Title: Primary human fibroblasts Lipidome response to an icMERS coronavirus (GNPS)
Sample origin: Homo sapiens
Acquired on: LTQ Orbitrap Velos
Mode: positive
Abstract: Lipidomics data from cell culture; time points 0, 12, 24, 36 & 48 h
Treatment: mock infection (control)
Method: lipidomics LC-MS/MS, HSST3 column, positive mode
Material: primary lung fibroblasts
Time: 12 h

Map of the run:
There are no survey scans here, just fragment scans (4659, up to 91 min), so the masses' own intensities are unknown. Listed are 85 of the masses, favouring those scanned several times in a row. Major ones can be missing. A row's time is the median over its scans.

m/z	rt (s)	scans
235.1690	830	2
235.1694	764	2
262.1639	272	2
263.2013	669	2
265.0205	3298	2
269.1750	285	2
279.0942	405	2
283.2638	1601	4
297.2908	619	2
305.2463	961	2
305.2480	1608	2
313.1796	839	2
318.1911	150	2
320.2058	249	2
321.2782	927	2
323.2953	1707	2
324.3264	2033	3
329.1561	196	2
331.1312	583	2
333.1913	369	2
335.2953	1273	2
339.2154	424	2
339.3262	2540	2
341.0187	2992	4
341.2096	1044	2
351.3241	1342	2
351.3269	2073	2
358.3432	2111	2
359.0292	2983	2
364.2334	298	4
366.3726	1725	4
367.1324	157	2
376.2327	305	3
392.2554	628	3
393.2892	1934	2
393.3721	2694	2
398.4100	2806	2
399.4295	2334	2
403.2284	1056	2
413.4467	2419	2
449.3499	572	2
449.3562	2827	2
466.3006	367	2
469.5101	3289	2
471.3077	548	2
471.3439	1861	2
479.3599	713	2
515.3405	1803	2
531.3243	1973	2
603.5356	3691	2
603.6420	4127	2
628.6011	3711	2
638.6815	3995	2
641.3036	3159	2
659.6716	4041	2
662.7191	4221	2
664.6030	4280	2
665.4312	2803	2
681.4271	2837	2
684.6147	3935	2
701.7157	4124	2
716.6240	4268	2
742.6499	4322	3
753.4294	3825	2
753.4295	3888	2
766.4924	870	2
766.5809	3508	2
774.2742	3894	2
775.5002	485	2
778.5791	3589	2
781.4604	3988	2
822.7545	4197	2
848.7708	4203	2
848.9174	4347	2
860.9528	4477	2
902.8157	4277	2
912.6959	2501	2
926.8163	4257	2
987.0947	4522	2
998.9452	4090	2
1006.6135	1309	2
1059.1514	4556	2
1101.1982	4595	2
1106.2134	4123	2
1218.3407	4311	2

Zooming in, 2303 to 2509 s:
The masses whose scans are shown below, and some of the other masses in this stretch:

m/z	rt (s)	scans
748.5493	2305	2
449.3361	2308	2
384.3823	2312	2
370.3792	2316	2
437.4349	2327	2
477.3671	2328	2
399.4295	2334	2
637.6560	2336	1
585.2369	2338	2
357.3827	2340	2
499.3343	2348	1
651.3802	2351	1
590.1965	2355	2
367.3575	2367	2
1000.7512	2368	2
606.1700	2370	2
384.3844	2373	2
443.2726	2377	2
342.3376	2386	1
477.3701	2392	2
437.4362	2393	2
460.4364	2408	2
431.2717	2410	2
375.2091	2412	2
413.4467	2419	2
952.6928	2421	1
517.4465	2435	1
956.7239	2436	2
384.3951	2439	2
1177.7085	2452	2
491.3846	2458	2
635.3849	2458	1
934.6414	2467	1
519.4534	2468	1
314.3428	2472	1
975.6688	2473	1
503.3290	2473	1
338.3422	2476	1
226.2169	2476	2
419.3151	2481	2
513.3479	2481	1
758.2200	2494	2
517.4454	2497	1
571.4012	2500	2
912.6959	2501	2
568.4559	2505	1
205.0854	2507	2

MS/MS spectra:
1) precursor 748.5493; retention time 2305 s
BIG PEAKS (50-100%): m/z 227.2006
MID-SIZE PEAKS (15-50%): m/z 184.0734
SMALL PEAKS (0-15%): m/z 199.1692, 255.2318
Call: Probably PS O-34:1, C40H78NO9P, as [M+H]+.
Fragment ions: m/z 184.0734 C5H15NO4P+ | m/z 199.1692 C12H23O2+ | m/z 227.2006 C14H27O2+ | m/z 255.2318 C16H31O2+

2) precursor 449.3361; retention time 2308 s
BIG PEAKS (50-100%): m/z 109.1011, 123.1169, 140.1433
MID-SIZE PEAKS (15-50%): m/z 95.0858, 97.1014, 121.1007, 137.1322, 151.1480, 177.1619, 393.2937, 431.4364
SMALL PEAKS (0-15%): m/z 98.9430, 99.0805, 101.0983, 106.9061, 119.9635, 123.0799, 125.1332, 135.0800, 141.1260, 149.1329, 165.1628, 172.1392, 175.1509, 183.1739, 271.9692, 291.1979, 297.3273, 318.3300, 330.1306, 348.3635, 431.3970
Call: Low-mass fragments fit 151.1480 C11H19+, 149.1329 C11H17+, 140.1433 C9H18N+, 137.1322 C10H17+, 125.1332 C9H17+, 123.1169 C9H15+, 121.1007 C9H13+, 109.1011 C8H13+, 97.1014 C7H13+, 95.0858 C7H11+. Tentative formulas, best first: C26H45N2O4+ 0.12.

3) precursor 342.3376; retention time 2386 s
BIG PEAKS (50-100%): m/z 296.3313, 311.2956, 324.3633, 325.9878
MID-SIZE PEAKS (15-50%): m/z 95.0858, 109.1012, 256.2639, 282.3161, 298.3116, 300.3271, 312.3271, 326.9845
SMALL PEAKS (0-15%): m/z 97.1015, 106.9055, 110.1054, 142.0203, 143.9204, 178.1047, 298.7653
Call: Likely formula C21H43NO2 ([M+H]+, ion C21H44NO2+).
Fragment ions: m/z 95.0858 C7H11+ | m/z 97.1015 C7H13+ | m/z 109.1012 C8H13+ | m/z 256.2639 C16H34NO+ (loss of C5H10O) | m/z 282.3161 C19H40N+ (loss of C2H4O2) | m/z 296.3313 C20H42N+ (loss of CH2O2) | m/z 298.3116 C19H40NO+ (loss of C2H4O) | m/z 300.3271 C19H42NO+ (loss of C2H2O) | m/z 311.2956 C20H39O2+ (loss of CH5N) | m/z 312.3271 C20H42NO+ (loss of CH2O)
Chance of each structure for C21H43NO2 [M+H]+: CCCCCCCCCCCCCCCNC(CC(C)C)C(=O)O: 14% | CCCCCCCCCCCCCCCNC(C(=O)O)C(C)CC: 9% | none of these: 77%

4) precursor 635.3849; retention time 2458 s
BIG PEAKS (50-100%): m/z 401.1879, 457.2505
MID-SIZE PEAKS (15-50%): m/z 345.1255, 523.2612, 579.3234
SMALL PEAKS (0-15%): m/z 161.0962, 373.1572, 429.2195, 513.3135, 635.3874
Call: Precursor loses C4H8 to 579.3234. Tentative formulas, best first: C39H56O5P+ 0.12.

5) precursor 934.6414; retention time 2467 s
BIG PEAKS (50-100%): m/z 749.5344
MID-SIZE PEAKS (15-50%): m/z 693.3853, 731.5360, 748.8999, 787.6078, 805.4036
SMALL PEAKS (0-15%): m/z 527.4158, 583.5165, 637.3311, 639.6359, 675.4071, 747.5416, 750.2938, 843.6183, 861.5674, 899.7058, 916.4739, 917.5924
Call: Best ion formula, uncertain: C56H88NO10+. This scan alone may not settle the call.
Fragment ions: m/z 675.4071 C38H59O10+ | m/z 693.3853 C40H55NO9+• | m/z 731.5360 C43H73NO8+• | m/z 747.5416 C44H75O9+ | m/z 749.5344 C47H73O7+ | m/z 843.6183 C54H83O7+ (loss of C2H5NO3)

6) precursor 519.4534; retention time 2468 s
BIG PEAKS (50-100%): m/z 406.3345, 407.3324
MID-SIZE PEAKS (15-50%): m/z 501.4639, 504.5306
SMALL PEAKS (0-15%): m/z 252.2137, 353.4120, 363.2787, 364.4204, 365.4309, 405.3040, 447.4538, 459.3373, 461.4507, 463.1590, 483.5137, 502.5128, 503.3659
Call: Best ion formula, uncertain: C30H64O4P+.

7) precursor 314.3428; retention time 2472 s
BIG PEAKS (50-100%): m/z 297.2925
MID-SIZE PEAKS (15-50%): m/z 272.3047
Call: Best ion formula, uncertain: C20H44NO+. This scan alone may not settle the call.

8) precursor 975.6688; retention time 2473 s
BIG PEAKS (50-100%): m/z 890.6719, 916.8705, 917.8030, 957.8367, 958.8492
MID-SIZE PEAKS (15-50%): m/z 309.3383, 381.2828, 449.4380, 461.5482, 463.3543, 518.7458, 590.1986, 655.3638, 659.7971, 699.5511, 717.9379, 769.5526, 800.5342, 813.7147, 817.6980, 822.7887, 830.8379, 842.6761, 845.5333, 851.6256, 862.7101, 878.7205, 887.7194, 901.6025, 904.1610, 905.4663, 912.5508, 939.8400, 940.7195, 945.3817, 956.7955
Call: Best ion formula, uncertain: C58H91N2O10+. This ion alone may not settle the call. Some main peaks are unassigned, so the spectrum may be mixed.

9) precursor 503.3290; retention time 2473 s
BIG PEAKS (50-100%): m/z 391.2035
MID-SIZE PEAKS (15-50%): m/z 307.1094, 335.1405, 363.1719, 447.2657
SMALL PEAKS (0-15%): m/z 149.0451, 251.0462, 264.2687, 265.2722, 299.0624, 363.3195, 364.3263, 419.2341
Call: Tentatively bis(2,4-ditert-butylphenyl) ethyl phosphate, CCOP(=O)(Oc1ccc(C(C)(C)C)cc1C(C)(C)C)Oc1ccc(C(C)(C)C)cc1C(C)(C)C or a related isomer (C30H47O4P, [M+H]+). Likely class: Organic phosphoric acids and derivatives.
Fragment ions: m/z 307.1094 C16H20O4P+ | m/z 335.1405 C18H24O4P+ | m/z 363.1719 C20H28O4P+ | m/z 391.2035 C22H32O4P+ | m/z 447.2657 C26H40O4P+ (loss of C4H8)
Chance of each structure for C30H47O4P [M+H]+: bis(2,4-ditert-butylphenyl) ethyl phosphate, CCOP(=O)(Oc1ccc(C(C)(C)C)cc1C(C)(C)C)Oc1ccc(C(C)(C)C)cc1C(C)(C)C: 47% | none of these: 53%

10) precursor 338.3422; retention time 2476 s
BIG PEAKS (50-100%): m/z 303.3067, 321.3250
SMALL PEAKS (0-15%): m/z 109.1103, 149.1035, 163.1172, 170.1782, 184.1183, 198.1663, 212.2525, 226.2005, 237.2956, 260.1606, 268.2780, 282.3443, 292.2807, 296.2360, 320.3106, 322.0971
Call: Best ion formula, uncertain: C22H44NO+.

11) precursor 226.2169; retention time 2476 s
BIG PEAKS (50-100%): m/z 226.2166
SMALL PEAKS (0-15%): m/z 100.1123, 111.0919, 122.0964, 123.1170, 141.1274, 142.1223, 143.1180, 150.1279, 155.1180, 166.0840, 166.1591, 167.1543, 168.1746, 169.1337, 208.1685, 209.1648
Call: Best ion formula, uncertain: C14H28NO+. The call may need more than this one scan.
Fragment ions: m/z 100.1123 C6H14N+ | m/z 122.0964 C8H12N+ | m/z 123.1170 C9H15+ | m/z 141.1274 C9H17O+ (loss of C5H11N) | m/z 142.1223 C8H16NO+ (loss of C6H12) | m/z 166.1591 C11H20N+ (loss of C3H8O) | m/z 168.1746 C11H22N+ (loss of C3H6O) | m/z 226.2166 C14H28NO+ precursor

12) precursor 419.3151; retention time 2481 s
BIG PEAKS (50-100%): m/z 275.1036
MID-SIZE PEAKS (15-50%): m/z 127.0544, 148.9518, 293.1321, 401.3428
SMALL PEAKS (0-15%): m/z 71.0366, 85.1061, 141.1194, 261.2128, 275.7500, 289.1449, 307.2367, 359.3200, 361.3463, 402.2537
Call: Composition C26H43O4+; not identified further. This scan alone may not settle the call. Some main peaks are unassigned, so the spectrum may be mixed.

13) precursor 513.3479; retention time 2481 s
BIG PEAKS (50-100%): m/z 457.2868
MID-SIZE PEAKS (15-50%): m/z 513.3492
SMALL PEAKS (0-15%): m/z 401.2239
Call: Best ion formula, uncertain: C32H50O3P+.
Fragment ions: m/z 401.2239 C24H34O3P+ | m/z 457.2868 C28H42O3P+ (loss of C4H8) | m/z 513.3492 C32H50O3P+ precursor
Chance of each structure for C32H49O3P [M+H]+: CC(C)COp1oc2c(C(C)(C)C)cc(C(C)(C)C)cc2c2cc(C(C)(C)C)cc(C(C)(C)C)c2o1: 12% | CCCCOp1oc2c(C(C)(C)C)cc(C(C)(C)C)cc2c2cc(C(C)(C)C)cc(C(C)(C)C)c2o1 (in silico): 8% | CC(C)COp1oc2c(CC(C)C)cc(CC(C)C)cc2c2cc(CC(C)C)cc(CC(C)C)c2o1: 4% | none of these: 76%

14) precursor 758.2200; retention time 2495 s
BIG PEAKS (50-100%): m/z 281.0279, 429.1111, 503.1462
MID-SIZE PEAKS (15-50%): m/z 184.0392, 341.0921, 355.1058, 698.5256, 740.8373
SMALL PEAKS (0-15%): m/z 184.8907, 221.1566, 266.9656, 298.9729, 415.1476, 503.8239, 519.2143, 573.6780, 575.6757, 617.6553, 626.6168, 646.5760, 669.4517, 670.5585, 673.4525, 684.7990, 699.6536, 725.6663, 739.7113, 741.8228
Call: Likely siloxane background ion. This scan alone may not settle the call.

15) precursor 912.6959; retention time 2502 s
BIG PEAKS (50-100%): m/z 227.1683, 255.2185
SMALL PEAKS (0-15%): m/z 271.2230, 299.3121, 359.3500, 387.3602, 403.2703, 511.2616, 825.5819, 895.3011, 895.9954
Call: Composition C48H98NO14+; not identified further. This scan alone may not settle the call.
Fragment ions: m/z 227.1683 C16H21N+• | m/z 387.3602 C27H47O+

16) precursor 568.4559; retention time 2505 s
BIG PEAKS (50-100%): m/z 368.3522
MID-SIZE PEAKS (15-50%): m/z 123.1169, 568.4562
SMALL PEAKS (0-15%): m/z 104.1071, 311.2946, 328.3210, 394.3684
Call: Likely formula C33H61NO6 ([M+H]+, ion C33H62NO6+).
Fragment ions: m/z 123.1169 C9H15+ | m/z 311.2946 C20H39O2+ | m/z 368.3522 C23H46NO2+ | m/z 394.3684 C25H48NO2+ | m/z 568.4562 C33H62NO6+ precursor
Chance of each structure for C33H61NO6 [M+H]+: CCCCCCCCCCCCCCCCCC(=O)OCCN1C(C)(C)CC(OC(=O)CCC(=O)O)CC1(C)C (in silico): 21% | none of these: 79%

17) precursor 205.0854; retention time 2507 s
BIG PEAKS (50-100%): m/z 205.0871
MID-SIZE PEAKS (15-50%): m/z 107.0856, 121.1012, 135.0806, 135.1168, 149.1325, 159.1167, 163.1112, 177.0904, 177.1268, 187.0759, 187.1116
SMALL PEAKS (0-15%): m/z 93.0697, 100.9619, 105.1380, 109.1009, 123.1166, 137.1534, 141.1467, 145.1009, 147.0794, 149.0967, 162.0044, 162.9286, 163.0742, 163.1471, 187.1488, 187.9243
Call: Best ion formula, uncertain: C12H13O3+.

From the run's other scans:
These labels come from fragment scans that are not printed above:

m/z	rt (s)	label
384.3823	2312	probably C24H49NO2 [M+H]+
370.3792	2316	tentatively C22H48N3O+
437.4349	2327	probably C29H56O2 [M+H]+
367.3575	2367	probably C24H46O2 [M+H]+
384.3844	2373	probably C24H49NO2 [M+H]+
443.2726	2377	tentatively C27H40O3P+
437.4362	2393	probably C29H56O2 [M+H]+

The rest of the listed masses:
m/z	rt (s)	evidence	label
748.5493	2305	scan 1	likely PS O-34:1, C40H78NO9P [M+H]+
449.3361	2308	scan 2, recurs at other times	unknown (perhaps background, or a peak's tail)
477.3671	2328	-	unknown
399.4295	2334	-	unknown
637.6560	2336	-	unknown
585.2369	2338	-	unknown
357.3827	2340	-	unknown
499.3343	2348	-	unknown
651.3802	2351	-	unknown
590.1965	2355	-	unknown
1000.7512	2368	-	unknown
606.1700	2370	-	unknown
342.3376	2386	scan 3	probably C21H43NO2 [M+H]+
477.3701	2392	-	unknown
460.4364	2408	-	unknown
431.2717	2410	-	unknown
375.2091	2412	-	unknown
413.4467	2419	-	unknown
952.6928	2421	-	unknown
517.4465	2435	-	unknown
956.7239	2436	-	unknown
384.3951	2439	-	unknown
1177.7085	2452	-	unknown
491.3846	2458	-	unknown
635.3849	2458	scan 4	unknown
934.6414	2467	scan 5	tentatively C56H88NO10+
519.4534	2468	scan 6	tentatively C30H64O4P+
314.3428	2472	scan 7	tentatively C20H44NO+
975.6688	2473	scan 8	tentatively C58H91N2O10+ (the spectrum may be mixed)
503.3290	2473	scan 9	tentatively bis(2,4-ditert-butylphenyl) ethyl phosphate or an isomer, C30H47O4P [M+H]+, usually a lab contaminant
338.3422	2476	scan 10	tentatively C22H44NO+
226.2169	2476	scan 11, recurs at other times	tentatively C14H28NO+ (perhaps background, or a peak's tail)
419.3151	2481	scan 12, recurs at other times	probably C26H43O4+ (the spectrum may be mixed) (perhaps background, or a peak's tail)
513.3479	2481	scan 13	tentatively C32H50O3P+
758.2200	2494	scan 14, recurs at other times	probably a siloxane background ion (perhaps background, or a peak's tail)
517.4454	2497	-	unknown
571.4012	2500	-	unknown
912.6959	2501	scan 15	probably C48H98NO14+
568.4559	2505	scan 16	probably C33H61NO6 [M+H]+
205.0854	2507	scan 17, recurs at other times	tentatively C12H13O3+ (perhaps background, or a peak's tail)